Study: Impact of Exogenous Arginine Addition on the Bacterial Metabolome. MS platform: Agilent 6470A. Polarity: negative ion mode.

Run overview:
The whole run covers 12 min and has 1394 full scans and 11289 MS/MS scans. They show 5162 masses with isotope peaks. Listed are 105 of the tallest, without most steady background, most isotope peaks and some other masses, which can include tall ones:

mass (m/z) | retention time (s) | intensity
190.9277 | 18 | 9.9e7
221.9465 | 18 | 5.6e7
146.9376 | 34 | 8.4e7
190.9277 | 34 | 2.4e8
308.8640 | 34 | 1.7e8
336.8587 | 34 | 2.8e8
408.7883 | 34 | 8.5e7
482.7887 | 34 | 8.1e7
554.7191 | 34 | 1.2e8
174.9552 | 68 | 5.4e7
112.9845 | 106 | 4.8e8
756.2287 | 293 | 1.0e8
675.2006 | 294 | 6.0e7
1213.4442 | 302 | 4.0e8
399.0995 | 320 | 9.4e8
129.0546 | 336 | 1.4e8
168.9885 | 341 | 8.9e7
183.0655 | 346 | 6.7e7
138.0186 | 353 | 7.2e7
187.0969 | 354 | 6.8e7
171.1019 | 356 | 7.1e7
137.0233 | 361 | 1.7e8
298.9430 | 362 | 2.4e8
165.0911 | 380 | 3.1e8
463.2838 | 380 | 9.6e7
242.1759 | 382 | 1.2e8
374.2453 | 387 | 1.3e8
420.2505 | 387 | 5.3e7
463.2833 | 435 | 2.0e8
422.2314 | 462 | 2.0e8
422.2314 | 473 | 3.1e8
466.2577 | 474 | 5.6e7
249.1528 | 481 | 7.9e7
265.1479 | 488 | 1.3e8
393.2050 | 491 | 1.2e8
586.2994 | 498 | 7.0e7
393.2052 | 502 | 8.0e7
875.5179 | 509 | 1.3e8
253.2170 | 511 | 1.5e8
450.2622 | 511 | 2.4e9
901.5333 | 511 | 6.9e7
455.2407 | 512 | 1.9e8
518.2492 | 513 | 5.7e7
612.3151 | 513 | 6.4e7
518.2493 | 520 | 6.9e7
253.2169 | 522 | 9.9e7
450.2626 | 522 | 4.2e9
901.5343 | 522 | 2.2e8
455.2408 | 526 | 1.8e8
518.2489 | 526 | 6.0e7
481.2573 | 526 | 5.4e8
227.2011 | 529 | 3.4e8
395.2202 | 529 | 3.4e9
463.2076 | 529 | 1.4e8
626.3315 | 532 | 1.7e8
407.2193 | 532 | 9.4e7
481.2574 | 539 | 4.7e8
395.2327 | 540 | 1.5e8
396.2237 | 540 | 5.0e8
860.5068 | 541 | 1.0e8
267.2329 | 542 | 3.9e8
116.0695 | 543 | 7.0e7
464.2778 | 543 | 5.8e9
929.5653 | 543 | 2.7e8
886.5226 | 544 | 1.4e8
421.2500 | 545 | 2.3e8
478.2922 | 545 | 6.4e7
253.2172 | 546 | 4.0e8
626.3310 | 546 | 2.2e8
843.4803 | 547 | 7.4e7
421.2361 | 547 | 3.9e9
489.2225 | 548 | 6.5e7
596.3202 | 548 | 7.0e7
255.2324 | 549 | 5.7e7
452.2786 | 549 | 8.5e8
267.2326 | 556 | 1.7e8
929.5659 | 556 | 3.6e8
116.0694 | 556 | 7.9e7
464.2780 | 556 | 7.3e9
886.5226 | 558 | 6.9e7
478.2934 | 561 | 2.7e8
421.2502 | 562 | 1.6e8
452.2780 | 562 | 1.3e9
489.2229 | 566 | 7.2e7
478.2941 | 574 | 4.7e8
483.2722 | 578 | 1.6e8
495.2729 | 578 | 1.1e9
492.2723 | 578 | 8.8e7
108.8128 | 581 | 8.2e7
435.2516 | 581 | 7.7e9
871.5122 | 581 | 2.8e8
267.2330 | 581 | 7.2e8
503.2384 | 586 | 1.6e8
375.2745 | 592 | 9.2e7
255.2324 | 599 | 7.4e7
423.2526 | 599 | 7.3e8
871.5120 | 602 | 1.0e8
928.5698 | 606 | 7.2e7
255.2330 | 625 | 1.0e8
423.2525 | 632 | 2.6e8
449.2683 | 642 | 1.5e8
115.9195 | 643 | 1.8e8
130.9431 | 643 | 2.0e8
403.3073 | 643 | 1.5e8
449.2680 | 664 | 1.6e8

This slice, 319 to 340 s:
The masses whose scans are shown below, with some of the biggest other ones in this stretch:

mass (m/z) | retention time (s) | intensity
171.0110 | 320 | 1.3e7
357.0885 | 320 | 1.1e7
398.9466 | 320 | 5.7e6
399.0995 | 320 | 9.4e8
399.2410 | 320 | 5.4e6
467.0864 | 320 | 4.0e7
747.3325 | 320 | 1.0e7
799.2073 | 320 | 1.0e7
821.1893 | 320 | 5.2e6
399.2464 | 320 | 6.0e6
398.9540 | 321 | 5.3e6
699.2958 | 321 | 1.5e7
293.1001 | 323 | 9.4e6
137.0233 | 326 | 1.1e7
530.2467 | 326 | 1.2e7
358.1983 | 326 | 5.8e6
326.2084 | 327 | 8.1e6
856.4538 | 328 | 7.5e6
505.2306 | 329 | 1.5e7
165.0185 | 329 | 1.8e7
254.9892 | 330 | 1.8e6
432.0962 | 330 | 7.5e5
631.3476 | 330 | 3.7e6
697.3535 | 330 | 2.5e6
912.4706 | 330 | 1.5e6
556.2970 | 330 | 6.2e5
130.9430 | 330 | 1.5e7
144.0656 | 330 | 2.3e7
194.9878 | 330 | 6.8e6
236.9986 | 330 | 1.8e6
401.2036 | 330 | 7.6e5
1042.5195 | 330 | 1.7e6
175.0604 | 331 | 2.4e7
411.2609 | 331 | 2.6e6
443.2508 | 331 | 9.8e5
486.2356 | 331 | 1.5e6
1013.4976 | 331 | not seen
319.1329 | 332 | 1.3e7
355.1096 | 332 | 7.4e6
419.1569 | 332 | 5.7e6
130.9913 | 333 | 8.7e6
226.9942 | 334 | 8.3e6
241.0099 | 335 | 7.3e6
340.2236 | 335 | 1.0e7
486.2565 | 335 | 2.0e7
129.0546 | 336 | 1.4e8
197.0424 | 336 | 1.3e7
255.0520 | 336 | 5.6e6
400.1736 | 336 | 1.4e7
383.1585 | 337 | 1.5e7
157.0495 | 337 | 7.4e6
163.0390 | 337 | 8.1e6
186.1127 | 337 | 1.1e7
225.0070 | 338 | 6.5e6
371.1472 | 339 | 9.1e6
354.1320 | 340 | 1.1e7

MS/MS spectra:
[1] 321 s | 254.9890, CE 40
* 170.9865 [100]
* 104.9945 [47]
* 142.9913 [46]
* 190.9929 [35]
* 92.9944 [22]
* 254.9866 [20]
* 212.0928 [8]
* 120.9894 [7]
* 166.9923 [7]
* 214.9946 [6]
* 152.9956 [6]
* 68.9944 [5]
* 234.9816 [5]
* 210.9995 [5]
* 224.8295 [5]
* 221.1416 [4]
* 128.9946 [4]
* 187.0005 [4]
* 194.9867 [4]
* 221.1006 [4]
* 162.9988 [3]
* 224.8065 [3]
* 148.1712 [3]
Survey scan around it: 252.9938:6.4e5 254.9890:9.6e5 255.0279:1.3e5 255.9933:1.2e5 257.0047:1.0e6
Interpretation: Best ion formula, uncertain: C6H2F7O3-.
Peaks: m/z 68.9944 CF3- (C5H2F4O3 lost); m/z 92.9944 C3F3- (C3H2F4O3 lost); m/z 104.9945 C4F3- (C2H2F4O3 lost); m/z 120.9894 C4F3O- (C2H2F4O2 lost); m/z 142.9913 C4F5- (C2H2F2O3 lost); m/z 152.9956 C5HF4O- (CHF3O2 lost); m/z 170.9865 C5F5O- (CH2F2O2 lost); m/z 190.9929 C5HF6O- (CHFO2 lost); m/z 210.9995 C5H2F7O- (CO2 lost); m/z 234.9816 C6HF6O3- (HF lost); m/z 254.9866 C6H2F7O3- (precursor)

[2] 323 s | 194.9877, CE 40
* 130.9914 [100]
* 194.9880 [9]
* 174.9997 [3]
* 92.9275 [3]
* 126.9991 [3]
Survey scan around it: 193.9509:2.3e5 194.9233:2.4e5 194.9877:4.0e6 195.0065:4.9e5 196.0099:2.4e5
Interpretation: Best ion formula, uncertain: C4HF6O2-.
Peaks: m/z 130.9914 C3F5- (CHFO2 lost); m/z 194.9880 C4HF6O2- (precursor)
Structure candidates for C4H2F6O2 [M-H]-, most likely first: 28% 3,3,3-trifluoro-2-(trifluoromethyl)propanoic acid, O=C(O)C(C(F)(F)F)C(F)(F)F; 72% none of these

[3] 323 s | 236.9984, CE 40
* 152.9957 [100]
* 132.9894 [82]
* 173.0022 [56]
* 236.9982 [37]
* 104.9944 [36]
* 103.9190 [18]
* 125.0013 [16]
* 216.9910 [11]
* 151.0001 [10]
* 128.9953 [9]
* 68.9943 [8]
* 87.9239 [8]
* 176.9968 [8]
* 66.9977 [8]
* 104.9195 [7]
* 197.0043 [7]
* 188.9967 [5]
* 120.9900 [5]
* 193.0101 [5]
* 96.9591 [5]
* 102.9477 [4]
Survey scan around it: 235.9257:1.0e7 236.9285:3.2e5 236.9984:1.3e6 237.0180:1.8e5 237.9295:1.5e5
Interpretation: The ion is C6H3F6O3-.
Peaks: m/z 66.9977 C4F-; m/z 68.9943 CF3- (C5H3F3O3 lost); m/z 104.9944 C4F3- (C2H3F3O3 lost); m/z 120.9900 C4F3O- (C2H3F3O2 lost); m/z 132.9894 C5F3O-; m/z 151.0001 C5H2F3O2- (CHF3O lost); m/z 152.9957 C5HF4O- (CH2F2O2 lost); m/z 173.0022 C5H2F5O- (CHFO2 lost); m/z 176.9968 C4H2F5O2- (C2HFO lost); m/z 188.9967 C5H2F5O2- (CHFO lost); m/z 216.9910 C6H2F5O3- (HF lost); m/z 236.9982 C6H3F6O3- (precursor)

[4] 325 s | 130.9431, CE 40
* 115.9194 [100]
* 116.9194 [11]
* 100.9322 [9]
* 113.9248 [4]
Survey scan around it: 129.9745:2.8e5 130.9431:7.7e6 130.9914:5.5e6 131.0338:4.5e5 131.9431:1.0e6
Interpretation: Likely inorganic or metal-containing ion.

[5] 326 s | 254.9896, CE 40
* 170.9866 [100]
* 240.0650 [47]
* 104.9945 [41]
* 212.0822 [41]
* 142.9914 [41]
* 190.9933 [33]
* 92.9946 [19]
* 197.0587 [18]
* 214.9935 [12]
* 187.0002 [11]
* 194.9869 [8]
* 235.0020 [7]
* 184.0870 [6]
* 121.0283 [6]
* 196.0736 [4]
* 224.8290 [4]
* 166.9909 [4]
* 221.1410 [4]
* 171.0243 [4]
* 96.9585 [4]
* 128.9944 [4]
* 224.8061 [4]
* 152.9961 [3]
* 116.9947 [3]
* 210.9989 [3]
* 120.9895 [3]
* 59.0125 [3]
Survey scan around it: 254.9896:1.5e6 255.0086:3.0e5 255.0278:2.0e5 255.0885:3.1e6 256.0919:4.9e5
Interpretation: Best ion formula, uncertain: C6H2F7O3-. The spectrum may be mixed.
Peaks: m/z 92.9946 C3F3- (C3H2F4O3 lost); m/z 104.9945 C4F3- (C2H2F4O3 lost); m/z 142.9914 C4F5- (C2H2F2O3 lost); m/z 166.9909 C6F5-; m/z 190.9933 C5HF6O- (CHFO2 lost); m/z 194.9869 C4HF6O2- (C2HFO lost)

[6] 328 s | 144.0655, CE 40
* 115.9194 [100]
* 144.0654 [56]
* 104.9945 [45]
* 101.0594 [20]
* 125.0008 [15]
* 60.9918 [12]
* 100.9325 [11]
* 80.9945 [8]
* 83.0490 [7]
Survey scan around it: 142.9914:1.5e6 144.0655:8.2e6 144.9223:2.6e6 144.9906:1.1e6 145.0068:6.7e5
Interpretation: Best ion formula, uncertain: C6H10NO3-. This spectrum alone may not be enough to confirm it. Some main peaks are unassigned, so the spectrum may be mixed.

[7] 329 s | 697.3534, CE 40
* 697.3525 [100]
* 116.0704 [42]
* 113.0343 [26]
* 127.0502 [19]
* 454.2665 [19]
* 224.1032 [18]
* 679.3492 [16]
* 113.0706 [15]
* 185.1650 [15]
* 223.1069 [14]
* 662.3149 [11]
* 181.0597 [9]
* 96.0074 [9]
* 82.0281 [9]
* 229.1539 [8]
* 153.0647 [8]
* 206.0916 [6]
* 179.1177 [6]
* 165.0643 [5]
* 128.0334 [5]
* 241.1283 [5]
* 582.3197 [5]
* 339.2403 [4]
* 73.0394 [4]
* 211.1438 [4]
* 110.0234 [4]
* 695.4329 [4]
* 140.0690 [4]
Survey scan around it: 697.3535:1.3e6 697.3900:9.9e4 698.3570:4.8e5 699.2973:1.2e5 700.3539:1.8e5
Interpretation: C33H46FN10O6- fits the precursor's mass; [M-H]- of C33H47FN10O6. Structure not assigned.
Peaks: m/z 110.0234 C5H4NO2-; m/z 113.0343 C4H5N2O2-; m/z 113.0706 C5H9N2O-; m/z 116.0704 C5H10NO2-; m/z 127.0502 C5H7N2O2-; m/z 153.0647 C5H7N5O-•; m/z 179.1177 C10H15N2O-; m/z 185.1650 C10H21N2O-; m/z 582.3197 C30H41FN7O4- (C3H5N3O2 lost); m/z 662.3149 C33H41FN9O5- (H2O + NH3 lost); m/z 679.3492 C33H44FN10O5- (H2O lost); m/z 697.3525 C33H46FN10O6- (precursor)

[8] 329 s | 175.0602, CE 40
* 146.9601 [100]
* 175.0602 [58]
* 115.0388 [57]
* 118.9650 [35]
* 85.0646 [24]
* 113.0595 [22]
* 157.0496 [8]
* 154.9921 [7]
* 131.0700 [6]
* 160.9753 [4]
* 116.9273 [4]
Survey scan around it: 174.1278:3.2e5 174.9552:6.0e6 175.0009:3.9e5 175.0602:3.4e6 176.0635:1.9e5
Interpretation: The ion is C7H11O5-. The spectrum may be mixed.

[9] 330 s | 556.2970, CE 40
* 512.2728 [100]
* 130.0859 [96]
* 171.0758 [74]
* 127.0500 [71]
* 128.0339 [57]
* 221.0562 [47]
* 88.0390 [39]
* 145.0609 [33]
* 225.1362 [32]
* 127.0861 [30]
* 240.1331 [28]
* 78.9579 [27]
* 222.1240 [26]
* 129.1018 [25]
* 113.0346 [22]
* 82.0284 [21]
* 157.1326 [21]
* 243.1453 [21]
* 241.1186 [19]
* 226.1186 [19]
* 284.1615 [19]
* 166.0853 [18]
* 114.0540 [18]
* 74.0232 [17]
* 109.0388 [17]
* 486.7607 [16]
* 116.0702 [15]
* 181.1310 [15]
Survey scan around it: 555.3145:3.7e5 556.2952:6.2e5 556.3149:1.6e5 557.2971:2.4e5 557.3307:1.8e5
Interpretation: No annotation.

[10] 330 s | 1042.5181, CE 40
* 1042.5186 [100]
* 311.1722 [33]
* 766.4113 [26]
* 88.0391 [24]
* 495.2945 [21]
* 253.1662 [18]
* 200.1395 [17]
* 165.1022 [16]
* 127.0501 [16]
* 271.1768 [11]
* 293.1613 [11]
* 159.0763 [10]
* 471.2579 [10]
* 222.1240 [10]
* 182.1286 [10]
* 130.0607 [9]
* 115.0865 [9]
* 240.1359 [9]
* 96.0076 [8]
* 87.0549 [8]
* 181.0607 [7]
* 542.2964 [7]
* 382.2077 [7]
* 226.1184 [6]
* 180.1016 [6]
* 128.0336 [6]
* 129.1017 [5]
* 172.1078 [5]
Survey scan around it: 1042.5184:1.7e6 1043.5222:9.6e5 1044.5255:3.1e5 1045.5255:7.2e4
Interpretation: No annotation.

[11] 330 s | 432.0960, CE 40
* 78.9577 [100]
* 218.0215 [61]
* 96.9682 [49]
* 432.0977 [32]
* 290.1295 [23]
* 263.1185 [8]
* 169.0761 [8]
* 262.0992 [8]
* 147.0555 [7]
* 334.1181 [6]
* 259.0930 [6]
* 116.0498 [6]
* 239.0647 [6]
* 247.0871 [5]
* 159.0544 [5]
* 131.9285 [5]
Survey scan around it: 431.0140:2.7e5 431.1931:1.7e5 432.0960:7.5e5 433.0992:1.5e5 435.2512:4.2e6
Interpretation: Candidate ion formulas, none certain: C19H19N3O7P- 0.15.

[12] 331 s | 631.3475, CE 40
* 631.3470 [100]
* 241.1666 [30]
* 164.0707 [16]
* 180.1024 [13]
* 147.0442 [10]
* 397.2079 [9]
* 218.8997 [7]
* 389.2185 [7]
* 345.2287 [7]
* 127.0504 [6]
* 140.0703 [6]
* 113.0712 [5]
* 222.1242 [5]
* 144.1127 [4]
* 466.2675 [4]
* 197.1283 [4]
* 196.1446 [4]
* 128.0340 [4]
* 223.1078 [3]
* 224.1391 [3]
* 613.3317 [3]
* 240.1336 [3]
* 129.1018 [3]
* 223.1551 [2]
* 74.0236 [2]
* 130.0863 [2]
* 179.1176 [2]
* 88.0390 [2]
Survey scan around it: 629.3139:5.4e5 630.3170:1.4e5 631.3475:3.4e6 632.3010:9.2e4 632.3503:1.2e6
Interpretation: Unknown.

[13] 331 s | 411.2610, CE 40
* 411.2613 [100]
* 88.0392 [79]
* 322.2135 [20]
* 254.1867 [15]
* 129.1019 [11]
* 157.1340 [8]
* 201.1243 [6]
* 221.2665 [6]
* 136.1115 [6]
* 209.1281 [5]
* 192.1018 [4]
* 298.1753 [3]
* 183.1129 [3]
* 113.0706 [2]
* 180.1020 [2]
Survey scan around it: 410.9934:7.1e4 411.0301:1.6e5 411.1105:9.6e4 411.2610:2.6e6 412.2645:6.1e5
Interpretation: The ion is C20H35N4O5-.
Peaks: m/z 88.0392 C3H6NO2-; m/z 129.1019 C6H13N2O-; m/z 136.1115 C9H14N-; m/z 157.1340 C8H17N2O-; m/z 192.1018 C11H14NO2-; m/z 201.1243 C9H17N2O3-; m/z 209.1281 C11H17N2O2-; m/z 254.1867 C13H24N3O2- (C7H11NO3 lost); m/z 411.2613 C20H35N4O5- (precursor)

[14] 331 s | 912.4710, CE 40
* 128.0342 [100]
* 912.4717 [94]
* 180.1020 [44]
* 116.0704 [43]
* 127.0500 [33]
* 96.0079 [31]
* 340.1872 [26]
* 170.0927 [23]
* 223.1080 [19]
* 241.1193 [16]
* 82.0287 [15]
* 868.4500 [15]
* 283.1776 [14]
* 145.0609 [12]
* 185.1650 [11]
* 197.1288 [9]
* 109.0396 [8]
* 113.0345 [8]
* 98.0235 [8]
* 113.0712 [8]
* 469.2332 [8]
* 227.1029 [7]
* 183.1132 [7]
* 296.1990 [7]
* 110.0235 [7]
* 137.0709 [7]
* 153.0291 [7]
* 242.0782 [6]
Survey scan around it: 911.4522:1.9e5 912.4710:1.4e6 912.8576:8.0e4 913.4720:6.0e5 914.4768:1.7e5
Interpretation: No annotation.

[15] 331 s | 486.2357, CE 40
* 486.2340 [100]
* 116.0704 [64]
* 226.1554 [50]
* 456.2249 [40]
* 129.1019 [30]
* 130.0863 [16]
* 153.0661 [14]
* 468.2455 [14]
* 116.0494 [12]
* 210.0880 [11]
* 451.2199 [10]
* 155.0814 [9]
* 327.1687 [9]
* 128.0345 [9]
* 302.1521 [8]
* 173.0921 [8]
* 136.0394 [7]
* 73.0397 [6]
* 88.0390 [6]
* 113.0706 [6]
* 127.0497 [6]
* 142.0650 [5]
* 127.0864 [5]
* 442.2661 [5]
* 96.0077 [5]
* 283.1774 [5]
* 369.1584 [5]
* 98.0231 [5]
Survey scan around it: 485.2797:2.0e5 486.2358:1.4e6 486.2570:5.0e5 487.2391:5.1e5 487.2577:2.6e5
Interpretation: C24H32N5O6-; most likely C24H33N5O6 as [M-H]-. No structure assigned.
Peaks: m/z 73.0397 C2H5N2O-; m/z 88.0390 C3H6NO2-; m/z 96.0077 C4H2NO2-; m/z 113.0706 C5H9N2O-; m/z 116.0494 C8H6N-; m/z 116.0704 C5H10NO2-; m/z 127.0864 C6H11N2O-; m/z 128.0345 C5H6NO3-; m/z 129.1019 C6H13N2O-; m/z 130.0863 C6H12NO2-; m/z 136.0394 C7H6NO2-; m/z 142.0650 C10H8N-; m/z 153.0661 C7H9N2O2-; m/z 155.0814 C7H11N2O2-; m/z 173.0921 C7H13N2O3-; m/z 210.0880 C9H12N3O3-; m/z 226.1554 C11H20N3O2-; m/z 327.1687 C19H23N2O3- (C5H9N3O3 lost); m/z 451.2199 C24H29N5O4-•; m/z 456.2249 C23H30N5O5- (CH2O lost); m/z 486.2340 C24H32N5O6- (precursor)

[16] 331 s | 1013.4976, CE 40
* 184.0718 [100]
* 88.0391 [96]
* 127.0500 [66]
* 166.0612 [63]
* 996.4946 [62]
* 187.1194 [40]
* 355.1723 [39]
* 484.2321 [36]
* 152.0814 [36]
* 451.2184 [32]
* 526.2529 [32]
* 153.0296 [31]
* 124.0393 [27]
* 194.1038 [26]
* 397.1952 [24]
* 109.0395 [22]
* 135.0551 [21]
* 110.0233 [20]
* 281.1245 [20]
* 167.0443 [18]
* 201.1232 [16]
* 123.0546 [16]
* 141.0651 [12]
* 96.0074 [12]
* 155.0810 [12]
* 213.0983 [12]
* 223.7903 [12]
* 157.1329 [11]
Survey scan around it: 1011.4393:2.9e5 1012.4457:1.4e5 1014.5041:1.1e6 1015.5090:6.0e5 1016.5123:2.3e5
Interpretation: Unknown.

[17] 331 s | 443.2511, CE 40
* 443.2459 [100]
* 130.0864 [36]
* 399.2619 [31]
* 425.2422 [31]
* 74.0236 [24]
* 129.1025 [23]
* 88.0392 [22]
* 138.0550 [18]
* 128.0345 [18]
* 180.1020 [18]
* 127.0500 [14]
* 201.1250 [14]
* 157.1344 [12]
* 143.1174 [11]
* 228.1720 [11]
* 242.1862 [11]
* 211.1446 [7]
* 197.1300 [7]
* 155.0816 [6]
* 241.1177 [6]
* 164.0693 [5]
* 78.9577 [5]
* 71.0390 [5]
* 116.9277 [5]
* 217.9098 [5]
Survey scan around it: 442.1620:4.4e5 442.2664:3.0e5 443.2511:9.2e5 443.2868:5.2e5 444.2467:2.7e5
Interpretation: The ion is C20H35N4O7-. Another ion of the same compound would help confirm this.
Peaks: m/z 74.0236 C2H4NO2-; m/z 88.0392 C3H6NO2-; m/z 127.0500 C5H7N2O2-; m/z 128.0345 C5H6NO3-; m/z 129.1025 C6H13N2O-; m/z 130.0864 C6H12NO2-; m/z 138.0550 C7H8NO2-; m/z 143.1174 C7H15N2O-; m/z 155.0816 C7H11N2O2-; m/z 157.1344 C8H17N2O-; m/z 164.0693 C7H8N4O-•; m/z 180.1020 C10H14NO2-; m/z 201.1250 C12H15N3-•; m/z 211.1446 C11H19N2O2-; m/z 241.1177 C11H17N2O4-; m/z 242.1862 C12H24N3O2-; m/z 443.2459 C20H35N4O7- (precursor)

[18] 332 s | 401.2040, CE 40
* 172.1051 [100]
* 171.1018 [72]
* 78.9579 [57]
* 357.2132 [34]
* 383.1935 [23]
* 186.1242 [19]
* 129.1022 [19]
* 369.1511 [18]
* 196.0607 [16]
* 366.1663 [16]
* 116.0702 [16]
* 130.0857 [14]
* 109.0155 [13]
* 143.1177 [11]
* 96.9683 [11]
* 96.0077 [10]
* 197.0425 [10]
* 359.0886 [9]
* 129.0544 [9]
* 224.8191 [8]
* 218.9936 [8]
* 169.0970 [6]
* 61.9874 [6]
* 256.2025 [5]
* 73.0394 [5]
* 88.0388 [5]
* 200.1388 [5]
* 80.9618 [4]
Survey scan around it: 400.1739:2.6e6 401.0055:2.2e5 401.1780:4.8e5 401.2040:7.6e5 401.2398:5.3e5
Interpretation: Losses from the precursor: CO2 to 357.2132. The spectrum may be mixed.

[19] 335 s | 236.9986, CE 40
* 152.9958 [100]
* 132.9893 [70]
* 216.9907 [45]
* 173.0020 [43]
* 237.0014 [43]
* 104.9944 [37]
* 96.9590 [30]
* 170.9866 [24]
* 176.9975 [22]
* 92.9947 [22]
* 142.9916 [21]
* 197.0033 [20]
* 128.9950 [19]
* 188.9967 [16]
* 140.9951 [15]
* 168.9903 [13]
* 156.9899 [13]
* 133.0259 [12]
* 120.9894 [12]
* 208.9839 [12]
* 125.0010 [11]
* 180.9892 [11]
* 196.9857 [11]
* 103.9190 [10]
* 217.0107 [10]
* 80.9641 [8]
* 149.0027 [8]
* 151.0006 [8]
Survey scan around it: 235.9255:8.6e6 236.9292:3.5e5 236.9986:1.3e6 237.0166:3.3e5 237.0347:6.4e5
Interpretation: The ion is C6H3F6O3-.
Peaks: m/z 92.9947 C3F3- (C3H3F3O3 lost); m/z 104.9944 C4F3- (C2H3F3O3 lost); m/z 120.9894 C4F3O- (C2H3F3O2 lost); m/z 132.9893 C5F3O-; m/z 140.9951 C4HF4O- (C2H2F2O2 lost); m/z 142.9916 C4F5- (C2H3FO3 lost); m/z 149.0027 C3H2F5O- (C3HFO2 lost); m/z 152.9958 C5HF4O- (CH2F2O2 lost); m/z 168.9903 C5HF4O2- (CH2F2O lost); m/z 173.0020 C5H2F5O- (CHFO2 lost); m/z 176.9975 C4H2F5O2- (C2HFO lost); m/z 188.9967 C5H2F5O2- (CHFO lost); m/z 216.9907 C6H2F5O3- (HF lost)

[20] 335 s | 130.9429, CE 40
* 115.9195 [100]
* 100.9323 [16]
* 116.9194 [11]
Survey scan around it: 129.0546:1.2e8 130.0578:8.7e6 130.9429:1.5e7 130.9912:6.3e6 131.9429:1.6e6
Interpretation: Likely inorganic or metal-containing ion.

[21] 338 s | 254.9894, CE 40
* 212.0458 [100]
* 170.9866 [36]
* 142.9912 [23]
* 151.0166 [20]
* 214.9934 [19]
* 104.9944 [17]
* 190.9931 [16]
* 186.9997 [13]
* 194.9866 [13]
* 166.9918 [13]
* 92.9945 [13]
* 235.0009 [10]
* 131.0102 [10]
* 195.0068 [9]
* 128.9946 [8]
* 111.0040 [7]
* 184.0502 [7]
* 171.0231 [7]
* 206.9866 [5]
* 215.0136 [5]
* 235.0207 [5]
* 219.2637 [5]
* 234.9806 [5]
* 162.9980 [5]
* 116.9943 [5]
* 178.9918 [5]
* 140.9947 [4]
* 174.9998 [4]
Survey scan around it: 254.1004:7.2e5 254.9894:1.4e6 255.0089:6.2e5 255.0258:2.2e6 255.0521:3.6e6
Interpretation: Best ion formula, uncertain: C6H2F7O3-. A better scan would help confirm this. The spectrum may be mixed.
Peaks: m/z 92.9945 C3F3- (C3H2F4O3 lost); m/z 104.9944 C4F3- (C2H2F4O3 lost); m/z 116.9943 C5F3-; m/z 131.0102 C6H2F3-; m/z 142.9912 C4F5- (C2H2F2O3 lost); m/z 162.9980 C4HF6- (C2HFO3 lost); m/z 178.9918 C4HF6O- (C2HFO2 lost); m/z 190.9931 C5HF6O- (CHFO2 lost); m/z 194.9866 C4HF6O2- (C2HFO lost); m/z 206.9866 C5HF6O2- (CHFO lost)

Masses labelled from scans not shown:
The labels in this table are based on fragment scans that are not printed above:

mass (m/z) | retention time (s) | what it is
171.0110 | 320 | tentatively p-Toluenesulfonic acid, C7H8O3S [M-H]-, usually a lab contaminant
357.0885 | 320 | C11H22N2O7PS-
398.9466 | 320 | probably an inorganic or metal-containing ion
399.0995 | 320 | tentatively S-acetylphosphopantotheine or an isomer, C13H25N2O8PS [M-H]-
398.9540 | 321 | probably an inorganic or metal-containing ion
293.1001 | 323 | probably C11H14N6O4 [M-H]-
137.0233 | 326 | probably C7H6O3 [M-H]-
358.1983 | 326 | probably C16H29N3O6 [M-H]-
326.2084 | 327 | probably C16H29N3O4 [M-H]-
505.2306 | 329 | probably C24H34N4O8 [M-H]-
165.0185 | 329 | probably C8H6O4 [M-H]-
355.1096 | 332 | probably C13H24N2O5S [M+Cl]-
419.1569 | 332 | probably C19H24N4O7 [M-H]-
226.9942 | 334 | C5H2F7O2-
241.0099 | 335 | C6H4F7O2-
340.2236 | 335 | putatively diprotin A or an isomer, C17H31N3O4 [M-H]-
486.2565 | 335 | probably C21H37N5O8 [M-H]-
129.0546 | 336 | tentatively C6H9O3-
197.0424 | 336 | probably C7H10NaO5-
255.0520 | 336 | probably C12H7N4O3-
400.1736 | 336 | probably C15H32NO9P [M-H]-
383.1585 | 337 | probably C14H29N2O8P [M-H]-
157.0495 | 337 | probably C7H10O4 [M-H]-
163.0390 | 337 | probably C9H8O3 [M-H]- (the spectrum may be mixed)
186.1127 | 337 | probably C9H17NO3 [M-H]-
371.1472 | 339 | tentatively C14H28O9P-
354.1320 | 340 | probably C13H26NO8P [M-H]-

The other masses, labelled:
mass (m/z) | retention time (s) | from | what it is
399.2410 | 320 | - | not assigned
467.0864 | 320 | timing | probably [M-H+HCOONa]- of the molecule that gives 399.0995 (tentatively S-acetylphosphopantotheine or an isomer)
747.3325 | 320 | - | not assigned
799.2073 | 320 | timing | probably [2M-H]- of the molecule that gives 399.0995 (tentatively S-acetylphosphopantotheine or an isomer)
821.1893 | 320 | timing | probably [2M+Na-2H]- of the molecule that gives 399.0995 (tentatively S-acetylphosphopantotheine or an isomer)
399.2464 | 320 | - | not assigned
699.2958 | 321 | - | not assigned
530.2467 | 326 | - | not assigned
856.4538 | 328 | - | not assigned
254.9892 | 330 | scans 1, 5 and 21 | tentatively C6H2F7O3-
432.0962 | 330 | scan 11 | not assigned
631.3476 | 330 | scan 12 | not assigned
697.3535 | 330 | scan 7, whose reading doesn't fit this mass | not assigned
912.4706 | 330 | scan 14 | not assigned
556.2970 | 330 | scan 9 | not assigned
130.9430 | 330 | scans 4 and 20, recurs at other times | probably an inorganic or metal-containing ion (perhaps background, or a peak's tail)
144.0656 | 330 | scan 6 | tentatively C6H10NO3- (the spectrum may be mixed)
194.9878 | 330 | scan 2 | tentatively C4HF6O2-
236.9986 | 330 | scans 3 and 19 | C6H3F6O3-
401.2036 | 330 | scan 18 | not assigned
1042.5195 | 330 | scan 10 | not assigned
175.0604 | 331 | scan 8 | probably C7H11O5- (the spectrum may be mixed)
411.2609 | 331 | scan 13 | C20H35N4O5-
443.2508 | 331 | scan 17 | probably C20H35N4O7-
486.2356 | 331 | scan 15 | probably C24H33N5O6 [M-H]-
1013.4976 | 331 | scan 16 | not assigned
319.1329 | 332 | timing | probably [M-H]- of the molecule that gives 355.1096 (C13H24N2O5S)
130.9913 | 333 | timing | probably an in-source fragment of the molecule that gives 194.9878 (tentatively C4HF6O2-)
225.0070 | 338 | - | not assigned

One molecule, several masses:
- At 320 s, 4 masses probably come from one molecule, tentatively S-acetylphosphopantotheine or an isomer (C13H25N2O8PS): 399.0995 [M-H]-, 467.0864 [M-H+HCOONa]-, 799.2073 [2M-H]- and 821.1893 [2M+Na-2H]-.
- At 332 s, 2 masses probably come from one molecule, C13H24N2O5S: 355.1096 [M+Cl]- and 319.1329 [M-H]-.